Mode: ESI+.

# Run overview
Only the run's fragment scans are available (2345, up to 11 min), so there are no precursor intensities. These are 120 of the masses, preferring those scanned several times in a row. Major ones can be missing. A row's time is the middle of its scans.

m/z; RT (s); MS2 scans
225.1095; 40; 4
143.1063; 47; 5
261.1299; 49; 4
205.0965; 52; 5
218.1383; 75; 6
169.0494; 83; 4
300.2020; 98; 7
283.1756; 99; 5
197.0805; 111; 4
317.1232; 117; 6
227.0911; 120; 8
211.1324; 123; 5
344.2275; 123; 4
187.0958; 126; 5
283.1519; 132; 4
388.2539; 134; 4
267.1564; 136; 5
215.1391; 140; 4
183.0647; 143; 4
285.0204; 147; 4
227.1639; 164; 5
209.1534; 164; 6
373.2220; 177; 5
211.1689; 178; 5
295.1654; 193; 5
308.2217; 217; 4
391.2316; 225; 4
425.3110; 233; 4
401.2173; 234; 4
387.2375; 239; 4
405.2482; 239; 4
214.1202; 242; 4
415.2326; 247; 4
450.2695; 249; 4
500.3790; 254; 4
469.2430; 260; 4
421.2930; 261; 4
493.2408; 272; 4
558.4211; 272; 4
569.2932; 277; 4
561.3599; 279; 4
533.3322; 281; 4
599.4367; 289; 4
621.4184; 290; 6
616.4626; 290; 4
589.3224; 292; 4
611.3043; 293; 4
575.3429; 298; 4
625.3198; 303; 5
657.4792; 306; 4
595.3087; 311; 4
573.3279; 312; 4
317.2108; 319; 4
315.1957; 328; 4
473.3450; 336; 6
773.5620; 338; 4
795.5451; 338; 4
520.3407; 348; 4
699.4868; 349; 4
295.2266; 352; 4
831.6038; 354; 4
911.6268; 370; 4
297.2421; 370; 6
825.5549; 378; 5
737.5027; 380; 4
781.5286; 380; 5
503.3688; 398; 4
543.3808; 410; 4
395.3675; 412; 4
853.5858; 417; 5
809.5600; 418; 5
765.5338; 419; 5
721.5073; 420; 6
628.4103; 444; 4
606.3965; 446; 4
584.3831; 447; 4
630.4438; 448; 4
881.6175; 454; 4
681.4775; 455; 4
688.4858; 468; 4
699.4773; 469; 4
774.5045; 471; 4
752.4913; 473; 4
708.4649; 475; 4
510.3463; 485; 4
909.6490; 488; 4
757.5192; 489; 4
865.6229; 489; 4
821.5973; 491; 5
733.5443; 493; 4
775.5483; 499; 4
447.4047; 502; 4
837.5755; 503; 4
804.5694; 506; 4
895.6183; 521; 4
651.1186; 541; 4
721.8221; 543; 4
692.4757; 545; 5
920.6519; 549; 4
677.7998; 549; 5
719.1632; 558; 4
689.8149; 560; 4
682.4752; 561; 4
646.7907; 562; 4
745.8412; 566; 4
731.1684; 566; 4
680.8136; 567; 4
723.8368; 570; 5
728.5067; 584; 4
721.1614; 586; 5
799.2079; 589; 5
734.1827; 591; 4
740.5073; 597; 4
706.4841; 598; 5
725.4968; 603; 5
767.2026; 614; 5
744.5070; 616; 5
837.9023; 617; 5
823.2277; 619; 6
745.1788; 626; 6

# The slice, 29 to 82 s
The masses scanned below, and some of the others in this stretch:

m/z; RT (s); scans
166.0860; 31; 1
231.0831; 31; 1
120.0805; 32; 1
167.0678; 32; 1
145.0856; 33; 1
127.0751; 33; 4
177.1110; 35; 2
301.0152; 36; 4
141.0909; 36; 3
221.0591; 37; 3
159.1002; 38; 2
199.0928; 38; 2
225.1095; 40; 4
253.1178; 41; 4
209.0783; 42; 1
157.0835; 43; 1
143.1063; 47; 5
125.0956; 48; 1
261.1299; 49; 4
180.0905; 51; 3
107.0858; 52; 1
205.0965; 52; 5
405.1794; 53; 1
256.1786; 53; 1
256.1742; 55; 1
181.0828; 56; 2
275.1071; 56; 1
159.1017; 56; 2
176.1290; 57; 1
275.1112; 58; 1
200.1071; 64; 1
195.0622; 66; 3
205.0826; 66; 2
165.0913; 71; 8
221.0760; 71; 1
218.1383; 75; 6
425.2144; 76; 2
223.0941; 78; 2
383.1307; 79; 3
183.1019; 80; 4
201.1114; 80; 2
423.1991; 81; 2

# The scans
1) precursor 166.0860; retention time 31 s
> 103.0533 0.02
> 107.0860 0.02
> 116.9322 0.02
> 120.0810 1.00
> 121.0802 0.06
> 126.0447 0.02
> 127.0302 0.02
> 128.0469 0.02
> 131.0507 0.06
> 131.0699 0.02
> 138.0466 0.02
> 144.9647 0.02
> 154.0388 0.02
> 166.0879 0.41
Putatively Phenylalanine (C9H11NO2, [M+H]+): NC(Cc1ccccc1)C(=O)O Stereochemistry is not determined.
Annotated peaks:
- m/z 103.0533 C8H7+ loss of CH5NO2
- m/z 120.0810 C8H10N+ loss of CH2O2

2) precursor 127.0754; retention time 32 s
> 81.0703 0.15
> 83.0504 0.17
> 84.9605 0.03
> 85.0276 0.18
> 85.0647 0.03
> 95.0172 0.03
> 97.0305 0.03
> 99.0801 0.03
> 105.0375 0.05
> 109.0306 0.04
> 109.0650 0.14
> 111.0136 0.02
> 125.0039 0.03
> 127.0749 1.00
Composition C7H11O2+; not identified further. This scan alone may not settle the call. (p = 0.98).
Annotated peaks:
- m/z 81.0703 C6H9+ loss of CH2O2
- m/z 85.0276 C4H5O2+ loss of C3H6
- m/z 85.0647 C5H9O+ loss of C2H2O
- m/z 99.0801 C6H11O+ loss of CO
- m/z 109.0650 C7H9O+ loss of H2O
- m/z 127.0749 C7H11O2+ precursor

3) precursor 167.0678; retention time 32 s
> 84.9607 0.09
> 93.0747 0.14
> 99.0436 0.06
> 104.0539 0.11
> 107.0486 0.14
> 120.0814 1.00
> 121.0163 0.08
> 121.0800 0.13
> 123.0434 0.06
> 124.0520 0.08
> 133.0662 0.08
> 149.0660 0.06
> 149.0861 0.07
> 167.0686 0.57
Low-mass fragments fit 99.0436 C5H7O2+.

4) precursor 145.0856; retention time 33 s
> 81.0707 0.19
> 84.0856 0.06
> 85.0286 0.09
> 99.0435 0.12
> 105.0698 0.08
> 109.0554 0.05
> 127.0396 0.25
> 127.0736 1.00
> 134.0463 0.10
Composition C7H13O3+; not identified further. This scan alone may not settle the call.

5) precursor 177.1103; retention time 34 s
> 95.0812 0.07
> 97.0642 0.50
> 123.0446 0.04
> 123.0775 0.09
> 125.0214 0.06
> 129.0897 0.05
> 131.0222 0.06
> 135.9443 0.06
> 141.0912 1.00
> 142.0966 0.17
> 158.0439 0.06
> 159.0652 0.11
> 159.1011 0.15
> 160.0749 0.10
Low-mass fragments fit 159.1011 C8H15O3+.

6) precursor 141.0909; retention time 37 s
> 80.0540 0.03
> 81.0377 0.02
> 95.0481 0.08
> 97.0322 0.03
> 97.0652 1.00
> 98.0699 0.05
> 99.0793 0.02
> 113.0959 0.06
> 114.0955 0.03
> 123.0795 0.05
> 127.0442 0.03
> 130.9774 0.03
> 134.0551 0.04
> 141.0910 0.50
Composition C8H13O2+; not identified further. This scan alone may not settle the call. (p = 0.98).
Annotated peaks:
- m/z 95.0481 C6H7O+ loss of C2H6O
- m/z 97.0652 C6H9O+ loss of C2H4O
- m/z 113.0959 C7H13O+ loss of CO
- m/z 123.0795 C8H11O+ loss of H2O
- m/z 141.0910 C8H13O2+ precursor

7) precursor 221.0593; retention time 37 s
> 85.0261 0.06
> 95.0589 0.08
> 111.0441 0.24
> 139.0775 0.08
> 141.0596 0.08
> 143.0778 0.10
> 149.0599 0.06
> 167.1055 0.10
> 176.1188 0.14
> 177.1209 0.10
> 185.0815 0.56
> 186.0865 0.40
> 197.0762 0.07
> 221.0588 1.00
Ion formula probably C10H10ClN4+. This scan alone may not settle the call.

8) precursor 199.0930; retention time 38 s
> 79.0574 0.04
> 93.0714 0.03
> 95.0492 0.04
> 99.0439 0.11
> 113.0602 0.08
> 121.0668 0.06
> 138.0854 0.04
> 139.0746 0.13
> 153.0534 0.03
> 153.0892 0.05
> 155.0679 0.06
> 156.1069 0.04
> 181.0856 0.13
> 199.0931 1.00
Ion formula probably C8H16NaO4+. This scan alone may not settle the call.

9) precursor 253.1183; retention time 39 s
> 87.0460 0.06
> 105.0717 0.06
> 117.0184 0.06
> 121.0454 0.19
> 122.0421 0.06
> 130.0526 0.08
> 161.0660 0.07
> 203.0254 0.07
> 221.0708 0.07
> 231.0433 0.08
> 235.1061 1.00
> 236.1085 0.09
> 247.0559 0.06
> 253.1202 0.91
Tentative formulas, best first: C12H17N2O4+ 0.91. If right, neutral C12H16N2O4, [M+H]+. Under C12H17N2O4+: fragment formulas: 235.1061 C12H15N2O3+, 117.0184 C4H5O4+. Losses from the precursor: H2O to 235.1061.

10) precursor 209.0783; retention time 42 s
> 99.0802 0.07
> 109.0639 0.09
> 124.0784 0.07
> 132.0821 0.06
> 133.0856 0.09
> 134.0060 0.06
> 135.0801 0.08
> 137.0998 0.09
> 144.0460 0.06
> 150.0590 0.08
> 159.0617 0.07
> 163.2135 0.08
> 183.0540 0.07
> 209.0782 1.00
Composition C9H14NaO4+; not identified further. Another ion of the same compound would help confirm this.

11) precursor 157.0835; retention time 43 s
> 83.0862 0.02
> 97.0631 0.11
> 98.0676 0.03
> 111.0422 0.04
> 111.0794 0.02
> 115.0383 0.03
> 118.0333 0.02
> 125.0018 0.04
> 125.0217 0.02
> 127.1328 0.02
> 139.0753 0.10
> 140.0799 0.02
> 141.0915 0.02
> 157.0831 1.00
Composition C6H14NaO3+; not identified further. Another ion of the same compound would help confirm this.

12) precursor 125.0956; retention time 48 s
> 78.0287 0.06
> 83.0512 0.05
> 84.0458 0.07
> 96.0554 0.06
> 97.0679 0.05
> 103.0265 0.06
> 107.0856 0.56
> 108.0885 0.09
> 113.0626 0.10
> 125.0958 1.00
C8H13O+; most likely C8H12O as [M+H]+. No structure assigned. This scan alone may not settle the call. (p = 0.80).
Annotated peaks:
- m/z 107.0856 C8H11+ loss of H2O
- m/z 125.0958 C8H13O+ precursor
Ranked candidates for C8H12O [M+H]+:
- 3,6-dimethylcyclohex-3-en-1-one, CC1=CCC(C)C(=O)C1 (11%)
- 4,6-dimethylcyclohex-3-en-1-one, CC1=CCC(=O)C(C)C1 (3%)
- other (86%)

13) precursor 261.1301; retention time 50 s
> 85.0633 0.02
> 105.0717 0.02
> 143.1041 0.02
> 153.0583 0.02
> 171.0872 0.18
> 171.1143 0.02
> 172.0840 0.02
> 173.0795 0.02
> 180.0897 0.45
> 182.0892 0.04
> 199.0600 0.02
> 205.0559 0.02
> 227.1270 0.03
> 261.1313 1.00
Ion formula probably C10H22NaO6+. Another ion of the same compound would help confirm this.

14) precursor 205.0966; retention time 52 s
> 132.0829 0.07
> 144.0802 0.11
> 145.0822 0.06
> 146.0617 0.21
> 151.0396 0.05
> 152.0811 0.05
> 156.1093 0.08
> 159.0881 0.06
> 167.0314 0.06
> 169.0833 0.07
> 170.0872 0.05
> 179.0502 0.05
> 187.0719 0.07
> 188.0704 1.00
C11H13N2O2+; most likely C11H12N2O2 as [M+H]+. No structure assigned. (p = 0.83).
Annotated peaks:
- m/z 144.0802 C10H10N+ loss of CH3NO2
- m/z 188.0704 C11H10NO2+ loss of NH3
Ranked candidates for C11H12N2O2 [M+H]+:
- Tryptophan, NC(Cc1c[nH]c2ccccc12)C(=O)O (26%)
- other (74%)

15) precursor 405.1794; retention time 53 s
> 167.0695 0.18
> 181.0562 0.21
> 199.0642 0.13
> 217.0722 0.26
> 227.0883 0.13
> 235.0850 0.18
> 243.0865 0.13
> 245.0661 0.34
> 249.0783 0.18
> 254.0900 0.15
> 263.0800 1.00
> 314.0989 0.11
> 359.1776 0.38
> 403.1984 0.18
Ion formula probably C24H25N2O4+. This scan alone may not settle the call.

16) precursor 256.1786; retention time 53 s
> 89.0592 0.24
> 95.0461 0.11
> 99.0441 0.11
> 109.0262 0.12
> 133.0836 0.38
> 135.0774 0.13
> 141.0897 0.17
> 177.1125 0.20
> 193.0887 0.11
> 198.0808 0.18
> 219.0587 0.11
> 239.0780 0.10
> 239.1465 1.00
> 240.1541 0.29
Not annotated.

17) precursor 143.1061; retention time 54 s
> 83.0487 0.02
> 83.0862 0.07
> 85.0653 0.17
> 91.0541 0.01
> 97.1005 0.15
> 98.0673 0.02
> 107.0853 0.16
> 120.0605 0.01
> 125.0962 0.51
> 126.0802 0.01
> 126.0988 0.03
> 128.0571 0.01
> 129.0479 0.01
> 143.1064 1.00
Composition C8H15O2+; not identified further. (p = 1.00).
Annotated peaks:
- m/z 83.0487 C5H7O+ loss of C3H8O
- m/z 83.0862 C6H11+ loss of C2H4O2
- m/z 85.0653 C5H9O+ loss of C3H6O
- m/z 97.1005 C7H13+ loss of CH2O2
- m/z 107.0853 C8H11+ loss of 2 H2O
- m/z 125.0962 C8H13O+ loss of H2O
- m/z 143.1064 C8H15O2+ precursor

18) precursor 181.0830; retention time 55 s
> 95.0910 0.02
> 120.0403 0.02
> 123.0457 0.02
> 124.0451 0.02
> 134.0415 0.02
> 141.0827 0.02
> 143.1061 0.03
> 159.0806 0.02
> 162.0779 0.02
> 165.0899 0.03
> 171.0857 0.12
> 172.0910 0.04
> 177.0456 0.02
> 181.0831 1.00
Ion formula probably C8H14NaO3+. This scan alone may not settle the call.

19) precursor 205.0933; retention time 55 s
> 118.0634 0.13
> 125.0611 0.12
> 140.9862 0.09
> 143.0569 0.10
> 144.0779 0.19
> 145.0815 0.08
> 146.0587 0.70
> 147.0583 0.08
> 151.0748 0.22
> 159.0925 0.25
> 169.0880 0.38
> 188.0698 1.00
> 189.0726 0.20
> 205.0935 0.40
Not annotated.

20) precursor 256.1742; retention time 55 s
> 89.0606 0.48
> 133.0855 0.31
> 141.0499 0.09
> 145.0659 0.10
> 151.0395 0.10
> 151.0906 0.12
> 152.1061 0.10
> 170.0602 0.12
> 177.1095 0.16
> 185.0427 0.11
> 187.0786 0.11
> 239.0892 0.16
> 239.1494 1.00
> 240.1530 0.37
Ion formula probably C10H26NO6+. This scan alone may not settle the call.

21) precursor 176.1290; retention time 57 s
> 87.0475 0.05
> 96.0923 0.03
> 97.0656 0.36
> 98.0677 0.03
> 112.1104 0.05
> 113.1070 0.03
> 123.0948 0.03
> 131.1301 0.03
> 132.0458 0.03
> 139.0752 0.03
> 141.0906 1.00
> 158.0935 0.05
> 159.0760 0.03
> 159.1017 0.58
Ion formula probably C8H18NO3+. This scan alone may not settle the call. (p = 0.80).
Annotated peaks:
- m/z 141.0906 C8H13O2+ loss of H2O + NH3
- m/z 159.1017 C8H15O3+ loss of NH3

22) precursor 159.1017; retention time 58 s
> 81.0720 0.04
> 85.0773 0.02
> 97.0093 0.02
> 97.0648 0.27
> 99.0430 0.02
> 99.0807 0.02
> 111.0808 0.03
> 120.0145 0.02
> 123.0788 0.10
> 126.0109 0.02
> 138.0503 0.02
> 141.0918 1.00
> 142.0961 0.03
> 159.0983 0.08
Composition C8H15O3+; not identified further. This scan alone may not settle the call.

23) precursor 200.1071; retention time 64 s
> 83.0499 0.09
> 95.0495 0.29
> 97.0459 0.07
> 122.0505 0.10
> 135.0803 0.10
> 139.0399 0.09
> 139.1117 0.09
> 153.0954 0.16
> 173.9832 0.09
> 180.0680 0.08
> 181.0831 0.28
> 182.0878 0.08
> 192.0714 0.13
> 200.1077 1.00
Ion formula probably C13H14NO+.

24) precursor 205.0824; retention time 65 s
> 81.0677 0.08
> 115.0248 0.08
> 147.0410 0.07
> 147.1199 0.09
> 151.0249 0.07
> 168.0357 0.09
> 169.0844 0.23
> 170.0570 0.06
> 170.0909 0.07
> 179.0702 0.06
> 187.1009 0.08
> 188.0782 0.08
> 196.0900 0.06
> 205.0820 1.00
Ion formula probably C10H14NaO3+. This scan alone may not settle the call.

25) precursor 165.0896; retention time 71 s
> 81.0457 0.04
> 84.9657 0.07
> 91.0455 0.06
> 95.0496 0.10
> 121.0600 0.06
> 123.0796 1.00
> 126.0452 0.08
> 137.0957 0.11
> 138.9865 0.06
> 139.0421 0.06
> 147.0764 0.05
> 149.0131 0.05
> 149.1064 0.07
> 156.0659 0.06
Losses from the precursor: C2H2O to 123.0796. Low-mass fragments fit 137.0957 C9H13O+, 95.0496 C6H7O+.

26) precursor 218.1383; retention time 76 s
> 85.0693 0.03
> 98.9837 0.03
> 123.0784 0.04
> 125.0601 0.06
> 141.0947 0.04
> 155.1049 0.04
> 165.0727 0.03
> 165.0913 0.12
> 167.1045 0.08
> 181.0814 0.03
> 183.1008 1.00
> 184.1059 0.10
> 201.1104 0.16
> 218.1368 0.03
C10H20NO4+; most likely C10H16O4 as [M+NH4]+. No structure assigned. This scan alone may not settle the call. (p = 0.92).
Annotated peaks:
- m/z 125.0601 C7H9O2+
- m/z 165.0913 C10H13O2+ loss of 2 H2O + NH3
- m/z 183.1008 C10H15O3+ loss of H2O + NH3
- m/z 218.1368 C10H20NO4+ precursor
Ranked candidates for C10H16O4 [M+NH4]+:
- 6,9-dioxo-decanoic acid, CC(=O)CCC(=O)CCCCC(=O)O (6%)
- 2-[1-(carboxymethyl)cyclohexyl]acetic acid, O=C(O)CC1(CC(=O)O)CCCCC1 (4%)
- CC12CCC3(C)C(C)(OOC3(C)O1)O2 (3%)
- other (87%)

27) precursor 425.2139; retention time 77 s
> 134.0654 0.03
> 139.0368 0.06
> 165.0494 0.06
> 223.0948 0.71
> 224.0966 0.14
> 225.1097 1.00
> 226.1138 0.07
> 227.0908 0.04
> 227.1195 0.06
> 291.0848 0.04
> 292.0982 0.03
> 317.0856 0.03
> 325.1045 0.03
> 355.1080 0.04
C20H34NaO8+; most likely C20H34O8 as [M+Na]+. No structure assigned. (p = 0.80).
Annotated peaks:
- m/z 139.0368 C5H8NaO3+
- m/z 225.1097 C10H18NaO4+
- m/z 227.0908 C11H15O5+

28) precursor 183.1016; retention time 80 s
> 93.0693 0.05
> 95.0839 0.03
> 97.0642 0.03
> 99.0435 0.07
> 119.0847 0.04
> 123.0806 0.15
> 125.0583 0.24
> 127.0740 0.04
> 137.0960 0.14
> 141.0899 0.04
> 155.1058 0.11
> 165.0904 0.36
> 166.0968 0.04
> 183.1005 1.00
Composition C10H15O3+; not identified further. (p = 1.00).
Annotated peaks:
- m/z 93.0693 C7H9+ loss of C3H6O3
- m/z 97.0642 C6H9O+ loss of C4H6O2
- m/z 99.0435 C5H7O2+ loss of C5H8O
- m/z 119.0847 C9H11+ loss of CH2O2 + H2O
- m/z 123.0806 C8H11O+ loss of C2H4O2
- m/z 137.0960 C9H13O+ loss of CH2O2
- m/z 141.0899 C8H13O2+ loss of C2H2O
- m/z 155.1058 C9H15O2+ loss of CO
- m/z 165.0904 C10H13O2+ loss of H2O
- m/z 183.1005 C10H15O3+ precursor

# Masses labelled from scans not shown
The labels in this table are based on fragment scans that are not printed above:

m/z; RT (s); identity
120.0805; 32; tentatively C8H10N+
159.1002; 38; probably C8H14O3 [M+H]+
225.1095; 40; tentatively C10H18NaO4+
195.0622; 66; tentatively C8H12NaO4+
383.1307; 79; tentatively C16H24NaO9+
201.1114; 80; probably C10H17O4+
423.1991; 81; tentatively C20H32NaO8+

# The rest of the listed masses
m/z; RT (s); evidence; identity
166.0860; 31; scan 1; putatively Phenylalanine, C9H11NO2 [M+H]+
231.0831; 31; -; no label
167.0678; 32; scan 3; no label
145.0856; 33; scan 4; probably C7H13O3+
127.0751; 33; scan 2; probably C7H11O2+
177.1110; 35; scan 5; no label
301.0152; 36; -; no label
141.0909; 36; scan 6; probably C8H13O2+
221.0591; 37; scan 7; tentatively C10H10ClN4+
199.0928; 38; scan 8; tentatively C8H16NaO4+
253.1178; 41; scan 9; no label
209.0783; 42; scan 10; probably C9H14NaO4+
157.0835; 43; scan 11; probably C6H14NaO3+
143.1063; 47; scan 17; C8H15O2+
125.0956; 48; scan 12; probably C8H12O [M+H]+
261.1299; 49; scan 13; tentatively C10H22NaO6+
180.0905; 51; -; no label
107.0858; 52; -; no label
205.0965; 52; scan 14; probably C11H12N2O2 [M+H]+
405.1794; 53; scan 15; tentatively C24H25N2O4+
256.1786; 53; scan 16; no label
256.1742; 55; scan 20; tentatively C10H26NO6+
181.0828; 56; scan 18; tentatively C8H14NaO3+
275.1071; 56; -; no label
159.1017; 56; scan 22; probably C8H15O3+
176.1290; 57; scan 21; tentatively C8H18NO3+
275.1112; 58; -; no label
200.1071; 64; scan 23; tentatively C13H14NO+
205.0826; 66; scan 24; tentatively C10H14NaO3+
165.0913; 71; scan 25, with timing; probably [M+H-2H2O]+ of the molecule that gives 218.1383 (C10H16O4)
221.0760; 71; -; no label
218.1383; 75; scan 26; probably C10H16O4 [M+NH4]+
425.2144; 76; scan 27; probably C20H34O8 [M+Na]+
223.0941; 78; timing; probably [M+Na]+ of the molecule that gives 218.1383 (C10H16O4)
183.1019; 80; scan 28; C10H15O3+

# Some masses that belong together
- At 75 s, 3 masses probably come from one molecule, C10H16O4: 218.1383 [M+NH4]+, 223.0941 [M+Na]+ and 165.0913 [M+H-2H2O]+.